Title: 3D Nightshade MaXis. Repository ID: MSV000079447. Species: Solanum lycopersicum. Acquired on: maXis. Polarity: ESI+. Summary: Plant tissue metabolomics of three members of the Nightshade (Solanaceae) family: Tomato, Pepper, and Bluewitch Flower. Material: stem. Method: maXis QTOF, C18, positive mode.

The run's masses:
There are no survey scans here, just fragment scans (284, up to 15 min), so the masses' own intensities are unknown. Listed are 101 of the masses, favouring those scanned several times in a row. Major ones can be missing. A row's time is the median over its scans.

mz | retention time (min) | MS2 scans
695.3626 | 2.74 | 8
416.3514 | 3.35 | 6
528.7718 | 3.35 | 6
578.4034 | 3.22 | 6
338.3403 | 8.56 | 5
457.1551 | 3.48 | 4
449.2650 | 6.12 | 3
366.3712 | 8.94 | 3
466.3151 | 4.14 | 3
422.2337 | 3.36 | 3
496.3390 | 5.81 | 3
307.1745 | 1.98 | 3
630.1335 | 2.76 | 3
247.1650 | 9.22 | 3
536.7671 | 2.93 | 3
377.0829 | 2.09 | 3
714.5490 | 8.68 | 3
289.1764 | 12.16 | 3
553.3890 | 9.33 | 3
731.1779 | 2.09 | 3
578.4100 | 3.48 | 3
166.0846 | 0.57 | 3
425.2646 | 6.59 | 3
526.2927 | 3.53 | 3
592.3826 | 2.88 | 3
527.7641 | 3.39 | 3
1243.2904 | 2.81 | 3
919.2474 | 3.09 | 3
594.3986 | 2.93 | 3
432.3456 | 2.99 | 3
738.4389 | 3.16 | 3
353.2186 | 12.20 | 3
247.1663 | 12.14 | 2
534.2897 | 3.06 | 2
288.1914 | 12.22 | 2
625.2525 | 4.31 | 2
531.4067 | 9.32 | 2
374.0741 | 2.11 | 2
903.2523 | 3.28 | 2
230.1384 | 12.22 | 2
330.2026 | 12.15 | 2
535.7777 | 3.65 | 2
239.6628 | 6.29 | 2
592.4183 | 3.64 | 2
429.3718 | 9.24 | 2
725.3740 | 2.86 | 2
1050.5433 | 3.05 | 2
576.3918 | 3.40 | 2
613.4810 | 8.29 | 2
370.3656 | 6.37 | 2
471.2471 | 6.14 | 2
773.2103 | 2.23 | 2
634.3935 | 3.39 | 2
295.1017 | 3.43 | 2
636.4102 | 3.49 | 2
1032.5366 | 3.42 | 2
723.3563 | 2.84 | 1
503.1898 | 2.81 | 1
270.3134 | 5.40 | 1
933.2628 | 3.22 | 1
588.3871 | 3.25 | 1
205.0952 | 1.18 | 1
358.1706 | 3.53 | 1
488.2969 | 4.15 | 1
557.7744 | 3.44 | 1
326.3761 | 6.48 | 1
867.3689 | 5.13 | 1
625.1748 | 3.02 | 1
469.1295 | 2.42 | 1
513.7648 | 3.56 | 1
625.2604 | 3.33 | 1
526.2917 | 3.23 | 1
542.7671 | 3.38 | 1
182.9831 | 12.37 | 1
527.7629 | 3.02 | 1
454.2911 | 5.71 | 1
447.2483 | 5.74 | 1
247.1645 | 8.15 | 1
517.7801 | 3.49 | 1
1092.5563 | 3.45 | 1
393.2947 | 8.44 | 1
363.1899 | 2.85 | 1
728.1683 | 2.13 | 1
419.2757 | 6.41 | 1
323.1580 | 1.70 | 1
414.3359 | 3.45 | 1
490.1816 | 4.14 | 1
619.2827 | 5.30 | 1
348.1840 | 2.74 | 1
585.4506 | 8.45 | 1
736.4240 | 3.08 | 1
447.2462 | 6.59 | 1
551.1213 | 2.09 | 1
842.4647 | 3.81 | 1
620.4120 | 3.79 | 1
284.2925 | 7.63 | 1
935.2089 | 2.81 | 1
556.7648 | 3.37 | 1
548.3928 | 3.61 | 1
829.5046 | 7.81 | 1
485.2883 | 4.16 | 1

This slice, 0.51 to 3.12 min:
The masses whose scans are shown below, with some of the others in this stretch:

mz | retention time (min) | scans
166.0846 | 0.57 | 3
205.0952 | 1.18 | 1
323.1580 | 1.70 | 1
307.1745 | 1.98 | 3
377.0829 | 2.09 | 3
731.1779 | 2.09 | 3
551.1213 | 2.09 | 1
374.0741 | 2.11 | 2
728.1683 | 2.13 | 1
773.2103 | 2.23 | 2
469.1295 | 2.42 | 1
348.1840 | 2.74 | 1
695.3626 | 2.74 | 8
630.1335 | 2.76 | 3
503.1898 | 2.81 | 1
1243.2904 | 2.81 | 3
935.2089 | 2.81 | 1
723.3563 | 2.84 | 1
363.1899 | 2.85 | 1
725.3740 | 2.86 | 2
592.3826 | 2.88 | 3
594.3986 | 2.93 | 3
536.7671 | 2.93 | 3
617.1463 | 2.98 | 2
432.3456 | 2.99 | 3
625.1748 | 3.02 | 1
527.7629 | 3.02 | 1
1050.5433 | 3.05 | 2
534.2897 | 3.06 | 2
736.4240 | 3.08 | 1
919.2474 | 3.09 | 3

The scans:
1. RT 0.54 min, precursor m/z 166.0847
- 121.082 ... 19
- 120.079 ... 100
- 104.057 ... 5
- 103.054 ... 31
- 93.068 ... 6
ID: Putatively Phenylalanine (C9H11NO2, [M+H]+): NC(Cc1ccccc1)C(=O)O. Belongs to Organic acids and derivatives > Carboxylic acids and derivatives.
Annotated peaks: m/z 103.054 C8H7+ | m/z 120.079 C8H10N+

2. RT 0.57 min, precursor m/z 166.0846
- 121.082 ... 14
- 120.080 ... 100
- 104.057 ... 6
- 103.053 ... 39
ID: C9H11NO2, seen as [M+H]+. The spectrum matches Phenylalanine, NC(Cc1ccccc1)C(=O)O (MSI level 2). Belongs to Organic acids and derivatives > Carboxylic acids and derivatives.
Annotated peaks: m/z 103.053 C8H7+ | m/z 120.080 C8H10N+

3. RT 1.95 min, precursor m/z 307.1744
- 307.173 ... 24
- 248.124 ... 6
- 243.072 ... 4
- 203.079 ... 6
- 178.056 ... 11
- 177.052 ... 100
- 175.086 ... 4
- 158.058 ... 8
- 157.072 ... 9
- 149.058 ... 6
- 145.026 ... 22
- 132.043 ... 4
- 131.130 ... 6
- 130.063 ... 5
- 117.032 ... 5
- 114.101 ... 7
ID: [M+H]+ of C15H22N4O3, probably Feruloyl agmatine, COc1cc(C=CC(=O)NCCCCNC(=N)N)ccc1O. Likely class: Cinnamic acids and derivatives.
Candidates for C15H22N4O3 [M+H]+, with the chance of each: 0.84 Feruloyl agmatine, COc1cc(C=CC(=O)NCCCCNC(=N)N)ccc1O | 0.16 none of these
Annotated peaks: m/z 114.101 C5H12N3+ | m/z 117.032 C8H5O+ | m/z 132.043 C8H6NO+ | m/z 149.058 C9H9O2+ | m/z 157.072 C5H9N4O2+ | m/z 158.058 C10H8NO+ | m/z 175.086 C10H11N2O+ | m/z 177.052 C10H9O3+ feruloyl acylium | m/z 203.079 C11H11N2O2+ | m/z 307.173 C15H23N4O3+ precursor

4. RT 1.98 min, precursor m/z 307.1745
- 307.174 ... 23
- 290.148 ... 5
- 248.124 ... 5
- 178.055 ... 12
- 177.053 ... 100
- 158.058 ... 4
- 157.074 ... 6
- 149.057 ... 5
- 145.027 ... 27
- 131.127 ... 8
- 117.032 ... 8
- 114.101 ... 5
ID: Tentative: Feruloyl agmatine (C15H22N4O3, [M+H]+), COc1cc(C=CC(=O)NCCCCN=C(N)N)ccc1O, or a close isomer. Belongs to Phenylpropanoids and polyketides / Cinnamic acids and derivatives.
Annotated peaks: m/z 114.101 C5H12N3+ | m/z 117.032 C8H5O+ | m/z 145.027 C9H5O2+ | m/z 177.053 C10H9O3+ | m/z 290.148 C15H20N3O3+ | m/z 307.174 C15H23N4O3+ precursor

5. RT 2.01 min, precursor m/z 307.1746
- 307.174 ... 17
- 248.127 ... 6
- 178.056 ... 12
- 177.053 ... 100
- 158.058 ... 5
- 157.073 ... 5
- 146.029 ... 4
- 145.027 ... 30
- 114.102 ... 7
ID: Tentative: Feruloyl agmatine (C15H22N4O3, [M+H]+), C(=Cc1ccc(O)c(OC)c1)C(=O)NCCCCN=C(N)N, or a close isomer. Compound class: Cinnamic acids and derivatives.
Annotated peaks: m/z 114.102 C5H12N3+ | m/z 145.027 C9H5O2+ | m/z 177.053 C10H9O3+ | m/z 248.127 C14H18NO3+ | m/z 307.174 C15H23N4O3+ precursor

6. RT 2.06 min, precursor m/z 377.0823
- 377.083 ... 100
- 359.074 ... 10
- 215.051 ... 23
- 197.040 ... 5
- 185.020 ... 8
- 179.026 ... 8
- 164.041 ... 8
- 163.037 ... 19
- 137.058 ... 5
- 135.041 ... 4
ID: [M+Na]+, C16H18O9, O=C(C=Cc1ccc(O)c(O)c1)OC1CC(O)(C(=O)O)CC(O)C1O, Chlorogenic Acid [level 2] The spectrum does not separate it from Cryptochlorogenic acid (O=C(C=Cc1ccc(O)c(O)c1)OC1C(O)CC(O)(C(=O)O)CC1O). Belongs to Organic oxygen compounds > Organooxygen compounds.
Annotated peaks: m/z 163.037 C9H7O3+ | m/z 185.020 C9H6NaO3+ | m/z 197.040 C7H10NaO5+ | m/z 215.051 C7H12NaO6+ | m/z 377.083 C16H18NaO9+ precursor

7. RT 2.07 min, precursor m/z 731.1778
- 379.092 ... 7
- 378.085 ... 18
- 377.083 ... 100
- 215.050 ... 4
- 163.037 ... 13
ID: Elutes with scan 6, and the two masses fit one molecule, C16H18O9, as [M+Na]+ there and [2M+Na]+ here. So this ion is probably C32H36NaO18+.
Annotated peaks: m/z 163.037 C9H7O3+ | m/z 215.050 C7H12NaO6+

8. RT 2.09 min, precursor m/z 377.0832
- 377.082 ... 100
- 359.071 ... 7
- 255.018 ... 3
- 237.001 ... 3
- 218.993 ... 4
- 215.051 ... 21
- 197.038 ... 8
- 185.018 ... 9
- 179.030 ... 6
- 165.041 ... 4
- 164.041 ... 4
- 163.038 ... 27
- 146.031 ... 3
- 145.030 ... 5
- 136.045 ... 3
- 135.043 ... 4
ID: [M+Na]+ of C16H18O9, probably Chlorogenic Acid, O=C(C=Cc1ccc(O)c(O)c1)OC1CC(O)(C(=O)O)CC(O)C1O. Likely class: Organooxygen compounds.
Candidates for C16H18O9 [M+Na]+, with the chance of each: 0.73 Chlorogenic Acid, O=C(C=Cc1ccc(O)c(O)c1)OC1CC(O)(C(=O)O)CC(O)C1O | 0.05 Cryptochlorogenic acid, O=C(C=Cc1ccc(O)c(O)c1)OC1C(O)CC(O)(C(=O)O)CC1O | 0.03 1-Caffeoylquinic acid, O=C(C=Cc1ccc(O)c(O)c1)OC1(C(=O)O)CC(O)C(O)C(O)C1 | 0.19 none of these
Annotated peaks: m/z 135.043 C8H7O2+ | m/z 163.038 C9H7O3+ caffeoyl acylium | m/z 179.030 C7H8NaO4+ | m/z 215.051 C7H12NaO6+ | m/z 359.071 C16H16NaO8+ | m/z 377.082 C16H18NaO9+ precursor

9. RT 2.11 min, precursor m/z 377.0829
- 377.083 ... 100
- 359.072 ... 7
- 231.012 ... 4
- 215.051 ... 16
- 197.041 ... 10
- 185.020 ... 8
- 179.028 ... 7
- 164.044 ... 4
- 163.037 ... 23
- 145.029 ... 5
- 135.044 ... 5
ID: [M+Na]+, C16H18O9, O=C(C=Cc1ccc(O)c(O)c1)OC1CC(O)(C(=O)O)CC(O)C1O, Chlorogenic Acid [level 2]. (Organic oxygen compounds > Organooxygen compounds).
Annotated peaks: m/z 163.037 C9H7O3+ caffeoyl acylium | m/z 185.020 C9H6NaO3+ | m/z 197.041 C7H10NaO5+ | m/z 215.051 C7H12NaO6+ | m/z 359.072 C16H16NaO8+ | m/z 377.083 C16H18NaO9+ precursor

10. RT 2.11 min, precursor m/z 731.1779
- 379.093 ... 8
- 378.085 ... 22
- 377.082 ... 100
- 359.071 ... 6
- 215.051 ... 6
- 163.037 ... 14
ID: Comes out with scan 6, and the two masses fit one molecule, C16H18O9, as [M+Na]+ there and [2M+Na]+ here. The ion is then C32H36NaO18+.
Annotated peaks: m/z 163.037 C9H7O3+ | m/z 215.051 C7H12NaO6+

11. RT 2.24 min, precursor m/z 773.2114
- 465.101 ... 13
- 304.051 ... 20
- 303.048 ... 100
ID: Tentatively CC1OC(OCC2OC(Oc3cc(O)c4c(=O)c(OC5OC(CO)C(O)C(O)C5O)c(-c5ccc(O)c(O)c5)oc4c3)C(O)C(O)C2O)C(O)C(O)C1O or a related isomer (C33H40O21, [M+H]+). Likely class: Flavonoids.
Annotated peaks: m/z 303.048 C15H11O7+ | m/z 465.101 C21H21O12+

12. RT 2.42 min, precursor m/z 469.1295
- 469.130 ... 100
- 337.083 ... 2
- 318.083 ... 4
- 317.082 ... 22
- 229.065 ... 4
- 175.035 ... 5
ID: [M+Na]+ of C19H26O12; probably Gaultherin, COC(=O)c1ccccc1OC1OC(COC2OCC(O)C(O)C2O)C(O)C(O)C1O or a near isomer. Likely class: Organooxygen compounds.
Candidates for C19H26O12 [M+Na]+, with the chance of each: 0.40 Gaultherin, COC(=O)c1ccccc1OC1OC(COC2OCC(O)C(O)C2O)C(O)C(O)C1O | 0.60 none of these
Annotated peaks: m/z 175.035 C8H8NaO3+ | m/z 229.065 C8H14NaO6+ | m/z 317.082 C11H18NaO9+ | m/z 469.130 C19H26NaO12+ precursor

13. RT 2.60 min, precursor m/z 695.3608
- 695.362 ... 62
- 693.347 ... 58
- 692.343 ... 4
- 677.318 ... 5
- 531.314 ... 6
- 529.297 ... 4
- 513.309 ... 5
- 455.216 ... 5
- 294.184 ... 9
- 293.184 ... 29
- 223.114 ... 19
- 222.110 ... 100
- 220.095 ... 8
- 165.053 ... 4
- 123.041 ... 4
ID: C37H51N4O9+; most likely C37H50N4O9 as [M+H]+. No structure assigned.
Candidates for C37H50N4O9 [M+H]+, with the chance of each: 0.18 O=C(CCc1ccc(O)c(O)c1)NCCCNCCCCN(CCCNC(=O)CCc1ccc(O)c(O)c1)C(=O)CCc1ccc(O)c(O)c1 (in silico) | 0.17 NCCCN(CCCCN(CCCNC(=O)CCc1ccc(O)c(O)c1)C(=O)CCc1ccc(O)c(O)c1)C(=O)CCc1ccc(O)c(O)c1 | 0.05 NCCCNCCCCNCCC(C(=O)CCc1ccc(O)c(O)c1)N(C(=O)CCc1ccc(O)c(O)c1)C(=O)CCc1ccc(O)c(O)c1 | 0.60 none of these
Annotated peaks: m/z 165.053 C9H9O3+ | m/z 220.095 C12H14NO3+ | m/z 222.110 C12H16NO3+ | m/z 293.184 C16H25N2O3+ | m/z 294.184 C20H24NO+ | m/z 513.309 C33H41N2O3+ | m/z 529.297 C28H41N4O6+ | m/z 695.362 C37H51N4O9+ precursor

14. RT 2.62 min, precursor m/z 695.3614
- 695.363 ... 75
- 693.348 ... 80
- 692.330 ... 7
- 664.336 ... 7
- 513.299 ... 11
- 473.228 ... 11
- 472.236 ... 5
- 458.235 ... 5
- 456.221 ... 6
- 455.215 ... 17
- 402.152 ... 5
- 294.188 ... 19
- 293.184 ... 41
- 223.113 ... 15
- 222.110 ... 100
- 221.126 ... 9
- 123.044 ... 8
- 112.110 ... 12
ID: C37H51N4O9+; most likely C37H50N4O9 as [M+H]+. No structure assigned.
Candidates for C37H50N4O9 [M+H]+, with the chance of each: 0.18 O=C(CCc1ccc(O)c(O)c1)NCCCNCCCCN(CCCNC(=O)CCc1ccc(O)c(O)c1)C(=O)CCc1ccc(O)c(O)c1 (in silico) | 0.17 NCCCN(CCCCN(CCCNC(=O)CCc1ccc(O)c(O)c1)C(=O)CCc1ccc(O)c(O)c1)C(=O)CCc1ccc(O)c(O)c1 | 0.05 NCCCNCCCCNCCC(C(=O)CCc1ccc(O)c(O)c1)N(C(=O)CCc1ccc(O)c(O)c1)C(=O)CCc1ccc(O)c(O)c1 | 0.60 none of these
Annotated peaks: m/z 123.044 C7H7O2+ | m/z 221.126 C12H17N2O2+ | m/z 222.110 C12H16NO3+ | m/z 293.184 C16H25N2O3+ | m/z 402.152 C21H24NO7+ | m/z 458.235 C22H36NO9+ | m/z 473.228 C30H33O5+ | m/z 695.363 C37H51N4O9+ precursor

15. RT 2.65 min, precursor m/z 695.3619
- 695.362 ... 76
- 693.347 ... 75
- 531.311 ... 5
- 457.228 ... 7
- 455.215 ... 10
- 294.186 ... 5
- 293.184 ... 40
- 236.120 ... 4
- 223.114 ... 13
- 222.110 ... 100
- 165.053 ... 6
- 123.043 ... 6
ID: C37H51N4O9+; most likely C37H50N4O9 as [M+H]+. No structure assigned.
Candidates for C37H50N4O9 [M+H]+, with the chance of each: 0.18 O=C(CCc1ccc(O)c(O)c1)NCCCNCCCCN(CCCNC(=O)CCc1ccc(O)c(O)c1)C(=O)CCc1ccc(O)c(O)c1 (in silico) | 0.17 NCCCN(CCCCN(CCCNC(=O)CCc1ccc(O)c(O)c1)C(=O)CCc1ccc(O)c(O)c1)C(=O)CCc1ccc(O)c(O)c1 | 0.05 NCCCNCCCCNCCC(C(=O)CCc1ccc(O)c(O)c1)N(C(=O)CCc1ccc(O)c(O)c1)C(=O)CCc1ccc(O)c(O)c1 | 0.60 none of these
Annotated peaks: m/z 123.043 C7H7O2+ | m/z 165.053 C9H9O3+ | m/z 222.110 C12H16NO3+ | m/z 293.184 C16H25N2O3+ | m/z 455.215 C25H31N2O6+ | m/z 695.362 C37H51N4O9+ precursor

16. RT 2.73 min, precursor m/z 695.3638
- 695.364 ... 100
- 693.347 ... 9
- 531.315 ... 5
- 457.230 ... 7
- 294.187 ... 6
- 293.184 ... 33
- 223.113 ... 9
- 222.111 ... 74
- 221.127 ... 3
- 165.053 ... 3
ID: C37H51N4O9+; most likely C37H50N4O9 as [M+H]+. No structure assigned. Likely class: Phenols.
Candidates for C37H50N4O9 [M+H]+, with the chance of each: 0.19 NCCCN(CCCCN(CCCNC(=O)CCc1ccc(O)c(O)c1)C(=O)CCc1ccc(O)c(O)c1)C(=O)CCc1ccc(O)c(O)c1 | 0.19 O=C(CCc1ccc(O)c(O)c1)NCCCNCCCCN(CCCNC(=O)CCc1ccc(O)c(O)c1)C(=O)CCc1ccc(O)c(O)c1 (in silico) | 0.62 none of these
Annotated peaks: m/z 165.053 C9H9O3+ | m/z 221.127 C12H17N2O2+ | m/z 222.111 C12H16NO3+ | m/z 293.184 C16H25N2O3+ | m/z 457.230 C25H33N2O6+ | m/z 695.364 C37H51N4O9+ precursor

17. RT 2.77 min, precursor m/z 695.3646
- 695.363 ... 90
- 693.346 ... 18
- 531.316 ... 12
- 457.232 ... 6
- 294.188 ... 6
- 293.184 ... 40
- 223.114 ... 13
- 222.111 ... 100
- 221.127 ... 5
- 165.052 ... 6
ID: C37H51N4O9+; most likely C37H50N4O9 as [M+H]+. No structure assigned. Likely class: Phenols.
Candidates for C37H50N4O9 [M+H]+, with the chance of each: 0.19 NCCCN(CCCCN(CCCNC(=O)CCc1ccc(O)c(O)c1)C(=O)CCc1ccc(O)c(O)c1)C(=O)CCc1ccc(O)c(O)c1 | 0.19 O=C(CCc1ccc(O)c(O)c1)NCCCNCCCCN(CCCNC(=O)CCc1ccc(O)c(O)c1)C(=O)CCc1ccc(O)c(O)c1 (in silico) | 0.62 none of these
Annotated peaks: m/z 221.127 C12H17N2O2+ | m/z 222.111 C12H16NO3+ | m/z 293.184 C16H25N2O3+ | m/z 695.363 C37H51N4O9+ precursor

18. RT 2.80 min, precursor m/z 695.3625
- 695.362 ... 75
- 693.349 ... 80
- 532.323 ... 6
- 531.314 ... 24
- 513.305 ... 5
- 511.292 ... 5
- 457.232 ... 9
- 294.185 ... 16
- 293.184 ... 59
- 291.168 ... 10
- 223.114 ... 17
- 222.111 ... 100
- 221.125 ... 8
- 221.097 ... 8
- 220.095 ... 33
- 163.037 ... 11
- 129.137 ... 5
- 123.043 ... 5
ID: C37H51N4O9+; most likely C37H50N4O9 as [M+H]+. No structure assigned.
Candidates for C37H50N4O9 [M+H]+, with the chance of each: 0.18 O=C(CCc1ccc(O)c(O)c1)NCCCNCCCCN(CCCNC(=O)CCc1ccc(O)c(O)c1)C(=O)CCc1ccc(O)c(O)c1 (in silico) | 0.17 NCCCN(CCCCN(CCCNC(=O)CCc1ccc(O)c(O)c1)C(=O)CCc1ccc(O)c(O)c1)C(=O)CCc1ccc(O)c(O)c1 | 0.05 NCCCNCCCCNCCC(C(=O)CCc1ccc(O)c(O)c1)N(C(=O)CCc1ccc(O)c(O)c1)C(=O)CCc1ccc(O)c(O)c1 | 0.60 none of these
Annotated peaks: m/z 123.043 C7H7O2+ | m/z 129.137 C7H17N2+ | m/z 163.037 C9H7O3+ | m/z 220.095 C12H14NO3+ | m/z 222.111 C12H16NO3+ | m/z 291.168 C16H23N2O3+ | m/z 293.184 C16H25N2O3+ | m/z 511.292 C33H39N2O3+ | m/z 531.314 C28H43N4O6+ | m/z 532.323 C30H46NO7+ | m/z 695.362 C37H51N4O9+ precursor

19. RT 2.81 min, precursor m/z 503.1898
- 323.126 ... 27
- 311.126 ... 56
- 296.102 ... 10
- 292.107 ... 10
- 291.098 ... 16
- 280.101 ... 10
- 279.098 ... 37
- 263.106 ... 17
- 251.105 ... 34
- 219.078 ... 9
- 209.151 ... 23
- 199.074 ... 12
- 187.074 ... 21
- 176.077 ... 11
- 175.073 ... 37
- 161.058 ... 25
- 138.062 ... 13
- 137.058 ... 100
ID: Tentatively Dehydrodiconiferyl alcohol 4-O-beta-D-glucopyranoside, COc1cc(C2Oc3c(OC)cc(C=CCO)cc3C2CO)ccc1OC1OC(CO)C(O)C(O)C1O or a related isomer (C26H32O11, [M+H-H2O]+). Likely class: 2-arylbenzofuran flavonoids.
Annotated peaks: m/z 161.058 C10H9O2+ | m/z 175.073 C11H11O2+ | m/z 187.074 C12H11O2+ | m/z 199.074 C13H11O2+ | m/z 209.151 C13H21O2+ | m/z 219.078 C16H11O+ | m/z 251.105 C17H15O2+ | m/z 263.106 C18H15O2+ | m/z 279.098 C18H15O3+ | m/z 291.098 C19H15O3+ | m/z 292.107 C19H16O3+• | m/z 311.126 C19H19O4+ | m/z 323.126 C20H19O4+

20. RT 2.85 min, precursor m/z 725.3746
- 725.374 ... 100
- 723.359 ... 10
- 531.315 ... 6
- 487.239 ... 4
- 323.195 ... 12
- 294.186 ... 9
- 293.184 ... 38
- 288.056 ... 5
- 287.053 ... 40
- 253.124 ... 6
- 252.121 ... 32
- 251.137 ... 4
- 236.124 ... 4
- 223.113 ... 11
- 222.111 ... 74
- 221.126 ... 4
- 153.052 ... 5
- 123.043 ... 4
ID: Best ion formula, uncertain: C38H53N4O10+.
Annotated peaks: m/z 123.043 C7H7O2+ | m/z 221.126 C12H17N2O2+ | m/z 222.111 C12H16NO3+ | m/z 251.137 C13H19N2O3+ | m/z 252.121 C13H18NO4+ | m/z 293.184 C16H25N2O3+ | m/z 323.195 C17H27N2O4+ | m/z 725.374 C38H53N4O10+ precursor

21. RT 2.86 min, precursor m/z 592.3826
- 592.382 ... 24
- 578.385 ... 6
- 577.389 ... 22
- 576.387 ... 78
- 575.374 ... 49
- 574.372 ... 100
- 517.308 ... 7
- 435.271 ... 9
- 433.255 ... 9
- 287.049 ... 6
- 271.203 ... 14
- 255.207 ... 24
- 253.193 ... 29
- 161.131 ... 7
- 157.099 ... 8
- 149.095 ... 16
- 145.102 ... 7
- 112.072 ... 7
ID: Best ion formula, uncertain: C33H54NO8+. Likely class: Steroids and steroid derivatives.
Annotated peaks: m/z 149.095 C10H13O+ | m/z 157.099 C12H13+ | m/z 161.131 C12H17+ | m/z 253.193 C19H25+ | m/z 255.207 C19H27+ | m/z 271.203 C19H27O+ | m/z 433.255 C25H37O6+ | m/z 435.271 C25H39O6+ | m/z 574.372 C33H52NO7+ | m/z 592.382 C33H54NO8+ precursor

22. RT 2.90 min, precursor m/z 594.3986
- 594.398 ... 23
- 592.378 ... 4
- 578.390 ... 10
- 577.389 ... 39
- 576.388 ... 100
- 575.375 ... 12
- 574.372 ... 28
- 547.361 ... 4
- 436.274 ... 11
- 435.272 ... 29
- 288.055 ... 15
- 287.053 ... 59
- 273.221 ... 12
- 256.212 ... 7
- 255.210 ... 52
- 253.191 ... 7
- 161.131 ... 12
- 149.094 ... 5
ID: C33H56NO8+; most likely C33H55NO8 as [M+H]+. No structure assigned. Likely class: Steroids and steroid derivatives.
Candidates for C33H55NO8 [M+H]+, with the chance of each: 0.18 CC1CNC2(OC3CC4C5CCC6CC(OC7OC(CO)C(O)C(O)C7O)CCC6(C)C5CCC4(C)C3C2C)C(O)C1 (in silico) | 0.82 none of these
Annotated peaks: m/z 149.094 C10H13O+ | m/z 161.131 C12H17+ | m/z 253.191 C19H25+ | m/z 255.210 C19H27+ | m/z 273.221 C19H29O+ | m/z 287.053 C15H11O6+ | m/z 435.272 C25H39O6+ | m/z 547.361 C32H51O7+ | m/z 576.388 C33H54NO7+ | m/z 594.398 C33H56NO8+ precursor

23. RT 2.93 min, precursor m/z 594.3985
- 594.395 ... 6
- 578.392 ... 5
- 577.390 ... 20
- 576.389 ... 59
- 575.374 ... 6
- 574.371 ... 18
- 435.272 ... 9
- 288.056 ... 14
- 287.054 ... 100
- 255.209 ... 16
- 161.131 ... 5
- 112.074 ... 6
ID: Best ion formula, uncertain: C33H56NO8+. Likely class: Steroids and steroid derivatives.
Annotated peaks: m/z 161.131 C12H17+ | m/z 255.209 C19H27+ | m/z 287.054 C15H11O6+ | m/z 435.272 C25H39O6+ | m/z 576.389 C33H54NO7+ | m/z 594.395 C33H56NO8+ precursor

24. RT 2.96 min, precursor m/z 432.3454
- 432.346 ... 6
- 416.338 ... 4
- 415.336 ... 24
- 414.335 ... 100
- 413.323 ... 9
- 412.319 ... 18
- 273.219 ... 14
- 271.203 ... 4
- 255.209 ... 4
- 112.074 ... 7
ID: Composition C27H46NO3+; not identified further. Likely class: Steroids and steroid derivatives.
Annotated peaks: m/z 112.074 C6H10NO+ | m/z 255.209 C19H27+ | m/z 271.203 C19H27O+ | m/z 273.219 C19H29O+ | m/z 414.335 C27H44NO2+ | m/z 432.346 C27H46NO3+ precursor

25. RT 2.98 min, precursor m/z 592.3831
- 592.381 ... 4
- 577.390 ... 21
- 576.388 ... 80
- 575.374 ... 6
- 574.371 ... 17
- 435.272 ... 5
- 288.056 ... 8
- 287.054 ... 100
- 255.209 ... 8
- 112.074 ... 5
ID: Best ion formula, uncertain: C33H54NO8+. Likely class: Steroids and steroid derivatives.
Annotated peaks: m/z 112.074 C6H10NO+ | m/z 255.209 C19H27+ | m/z 287.054 C15H11O6+ | m/z 435.272 C25H39O6+ | m/z 574.371 C33H52NO7+ | m/z 592.381 C33H54NO8+ precursor

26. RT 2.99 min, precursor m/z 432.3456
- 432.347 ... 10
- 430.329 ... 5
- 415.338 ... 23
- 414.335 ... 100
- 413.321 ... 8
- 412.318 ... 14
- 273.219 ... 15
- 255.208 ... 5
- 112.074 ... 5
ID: Composition C27H46NO3+; not identified further. Likely class: Steroids and steroid derivatives.
Annotated peaks: m/z 112.074 C6H10NO+ | m/z 255.208 C19H27+ | m/z 273.219 C19H29O+ | m/z 414.335 C27H44NO2+ | m/z 432.347 C27H46NO3+ precursor

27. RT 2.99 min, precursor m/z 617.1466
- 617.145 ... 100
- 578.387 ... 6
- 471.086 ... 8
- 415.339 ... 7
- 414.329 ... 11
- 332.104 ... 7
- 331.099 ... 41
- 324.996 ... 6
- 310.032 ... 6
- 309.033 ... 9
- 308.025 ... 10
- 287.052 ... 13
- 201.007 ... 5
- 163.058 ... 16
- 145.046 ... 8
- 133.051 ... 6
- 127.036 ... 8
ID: [M+Na]+ of C27H30O15; probably kaempferol-3-O-rutinoside, CC1OC(OCC2OC(Oc3c(-c4ccc(O)cc4)oc4cc(O)cc(O)c4c3=O)C(O)C(O)C2O)C(O)C(O)C1O or a near isomer. Likely class: Flavonoids. A better scan would help confirm this.
Candidates for C27H30O15 [M+Na]+, with the chance of each: 0.43 kaempferol-3-O-rutinoside, CC1OC(OCC2OC(Oc3c(-c4ccc(O)cc4)oc4cc(O)cc(O)c4c3=O)C(O)C(O)C2O)C(O)C(O)C1O | 0.05 Kaempferol-7-O-neohesperidoside, CC1OC(OC2C(Oc3c(-c4ccc(O)cc4)oc4cc(O)cc(O)c4c3=O)OC(CO)C(O)C2O)C(O)C(O)C1O | 0.04 Kaempferol-3-O-glucosyl(1-2)rhamnoside, CC1OC(Oc2c(-c3ccc(O)cc3)oc3cc(O)cc(O)c3c2=O)C(OC2OC(CO)C(O)C(O)C2O)C(O)C1O | 0.03 Multiflorin B, CC1OC(Oc2c(-c3ccc(O)cc3)oc3cc(O)cc(O)c3c2=O)C(O)C(O)C1OC1OC(CO)C(O)C(O)C1O | 0.45 none of these
Annotated peaks: m/z 127.036 C4H8NaO3+ | m/z 145.046 C4H10NaO4+ | m/z 163.058 C6H11O5+ | m/z 309.033 C15H10NaO6+ | m/z 471.086 C21H20NaO11+ | m/z 617.145 C27H30NaO15+ precursor

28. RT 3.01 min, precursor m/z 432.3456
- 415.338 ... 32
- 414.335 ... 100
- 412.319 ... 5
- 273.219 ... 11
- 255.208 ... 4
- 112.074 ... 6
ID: Tentatively CC1CNC2C(C)C3C(CC4C5CCC6CC(O)CCC6(C)C5CCC43C)OC2(O)C1 or a related isomer (C27H45NO3, [M+H]+). Likely class: Steroids and steroid derivatives.
Candidates for C27H45NO3 [M+H]+, with the chance of each: 0.35 CC1CNC2C(C)C3C(CC4C5CCC6CC(O)CCC6(C)C5CCC43C)OC2(O)C1 | 0.06 CC1CNC2(CC1O)OC1CC3C4CCC5CC(O)CCC5(C)C4CCC3(C)C1C2C | 0.03 Peimine, CC1CCC2N(C1)CC1C3CC4C(CC(O)C5CC(O)CCC54C)C3CCC1C2(C)O | 0.56 none of these
Annotated peaks: m/z 112.074 C6H10NO+ | m/z 255.208 C19H27+ | m/z 273.219 C19H29O+ | m/z 414.335 C27H44NO2+

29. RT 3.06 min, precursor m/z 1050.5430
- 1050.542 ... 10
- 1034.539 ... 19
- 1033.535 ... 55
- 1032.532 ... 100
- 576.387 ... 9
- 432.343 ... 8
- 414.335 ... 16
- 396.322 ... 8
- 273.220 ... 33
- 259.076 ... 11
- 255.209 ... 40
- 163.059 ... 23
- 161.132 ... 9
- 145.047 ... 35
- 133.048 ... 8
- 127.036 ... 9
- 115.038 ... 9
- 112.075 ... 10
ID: C50H84NO22+; most likely C50H83NO22 as [M+H]+. No structure assigned. Likely class: Steroids and steroid derivatives.
Candidates for C50H83NO22 [M+H]+, with the chance of each: 0.18 Lycoperoside H, CC1CNC2C(C)C3C(CC4C5CCC6CC(OC7OC(CO)C(OC8OC(CO)C(O)C(OC9OCC(O)C(O)C9O)C8OC8OC(CO)C(O)C(O)C8O)C(O)C7O)CCC6(C)C5CCC43C)OC2(O)C1 | 0.15 CC1CNC2(OC3CC4C5CCC6CC(OC7OC(CO)C(OC8OC(CO)C(O)C(OC9OCC(O)C(O)C9O)C8OC8OC(CO)C(O)C(O)C8O)C(O)C7O)CCC6(C)C5CCC4(C)C3C2C)C(O)C1 (in silico) | 0.67 none of these
Annotated peaks: m/z 112.075 C6H10NO+ | m/z 115.038 C5H7O3+ | m/z 133.048 C5H9O4+ | m/z 161.132 C12H17+ | m/z 163.059 C6H11O5+ | m/z 255.209 C19H27+ | m/z 273.220 C19H29O+ | m/z 396.322 C27H42NO+ | m/z 414.335 C27H44NO2+ | m/z 432.343 C27H46NO3+ | m/z 1032.532 C50H82NO21+ | m/z 1033.535 C50H83NO21+• | m/z 1050.542 C50H84NO22+ precursor

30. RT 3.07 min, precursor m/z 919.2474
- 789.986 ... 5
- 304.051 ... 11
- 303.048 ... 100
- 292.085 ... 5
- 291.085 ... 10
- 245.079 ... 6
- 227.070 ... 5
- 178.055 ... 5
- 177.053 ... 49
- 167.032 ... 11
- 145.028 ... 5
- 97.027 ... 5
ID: Composition C42H47O23+; not identified further. Likely class: Flavonoids.
Annotated peaks: m/z 145.028 C9H5O2+ | m/z 167.032 C8H7O4+ | m/z 177.053 C10H9O3+ | m/z 245.079 C14H13O4+ | m/z 291.085 C15H15O6+ | m/z 303.048 C15H11O7+

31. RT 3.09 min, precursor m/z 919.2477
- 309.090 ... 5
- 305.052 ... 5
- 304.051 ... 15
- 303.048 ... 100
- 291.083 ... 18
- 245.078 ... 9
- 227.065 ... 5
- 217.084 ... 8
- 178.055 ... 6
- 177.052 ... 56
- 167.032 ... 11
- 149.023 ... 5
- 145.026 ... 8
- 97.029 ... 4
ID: Composition C42H47O23+; not identified further. Likely class: Flavonoids.
Annotated peaks: m/z 149.023 C8H5O3+ | m/z 167.032 C8H7O4+ | m/z 217.084 C13H13O3+ | m/z 245.078 C14H13O4+ | m/z 291.083 C15H15O6+ | m/z 303.048 C15H11O7+ | m/z 309.090 C22H13O2+

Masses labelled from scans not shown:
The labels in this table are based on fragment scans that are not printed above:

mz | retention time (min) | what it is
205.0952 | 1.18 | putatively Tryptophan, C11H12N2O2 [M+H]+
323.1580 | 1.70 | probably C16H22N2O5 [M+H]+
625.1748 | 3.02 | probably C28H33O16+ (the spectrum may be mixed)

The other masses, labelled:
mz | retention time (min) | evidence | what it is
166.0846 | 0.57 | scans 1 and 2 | putatively Phenylalanine, C9H11NO2 [M+H]+
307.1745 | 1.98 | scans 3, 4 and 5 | likely Feruloyl agmatine, C15H22N4O3 [M+H]+
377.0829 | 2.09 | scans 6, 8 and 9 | putatively Chlorogenic Acid or an isomer, C16H18O9 [M+Na]+
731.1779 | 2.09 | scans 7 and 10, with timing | probably [2M+Na]+ of the molecule that gives 377.0829 (putatively Chlorogenic Acid or an isomer)
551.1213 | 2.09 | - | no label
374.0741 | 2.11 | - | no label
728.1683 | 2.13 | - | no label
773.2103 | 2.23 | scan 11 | tentatively CC1OC(OCC2OC(Oc3cc(O)c4c(=O)c(OC5OC(CO)C(O)C(O)C5O)c(-c5ccc(O)c(O)c5)oc4c3)C(O)C(O)C2O)C(O)C(O)C1O or an isomer, C33H40O21 [M+H]+
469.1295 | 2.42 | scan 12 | likely Gaultherin or an isomer, C19H26O12 [M+Na]+
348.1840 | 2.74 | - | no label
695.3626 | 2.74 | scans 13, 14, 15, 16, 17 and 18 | probably C37H50N4O9 [M+H]+
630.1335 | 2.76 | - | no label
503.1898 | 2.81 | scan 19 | tentatively Dehydrodiconiferyl alcohol 4-O-beta-D-glucopyranoside or an isomer, C26H32O11 [M+H-H2O]+
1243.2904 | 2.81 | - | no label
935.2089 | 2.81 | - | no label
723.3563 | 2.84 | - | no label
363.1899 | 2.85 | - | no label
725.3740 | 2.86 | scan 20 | tentatively C38H53N4O10+
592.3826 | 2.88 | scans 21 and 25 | tentatively C33H54NO8+
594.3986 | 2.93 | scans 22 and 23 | probably C33H55NO8 [M+H]+
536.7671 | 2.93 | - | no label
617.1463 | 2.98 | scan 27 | likely kaempferol-3-O-rutinoside or an isomer, C27H30O15 [M+Na]+
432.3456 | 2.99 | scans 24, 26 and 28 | tentatively CC1CNC2C(C)C3C(CC4C5CCC6CC(O)CCC6(C)C5CCC43C)OC2(O)C1 or an isomer, C27H45NO3 [M+H]+
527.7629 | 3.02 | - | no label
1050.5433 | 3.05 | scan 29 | probably C50H83NO22 [M+H]+
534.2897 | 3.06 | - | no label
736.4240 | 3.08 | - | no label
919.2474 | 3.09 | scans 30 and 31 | C42H47O23+

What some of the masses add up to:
- At 2.09 min, 2 masses probably come from one molecule, putatively Chlorogenic Acid or an isomer (C16H18O9): 377.0829 [M+Na]+ and 731.1779 [2M+Na]+.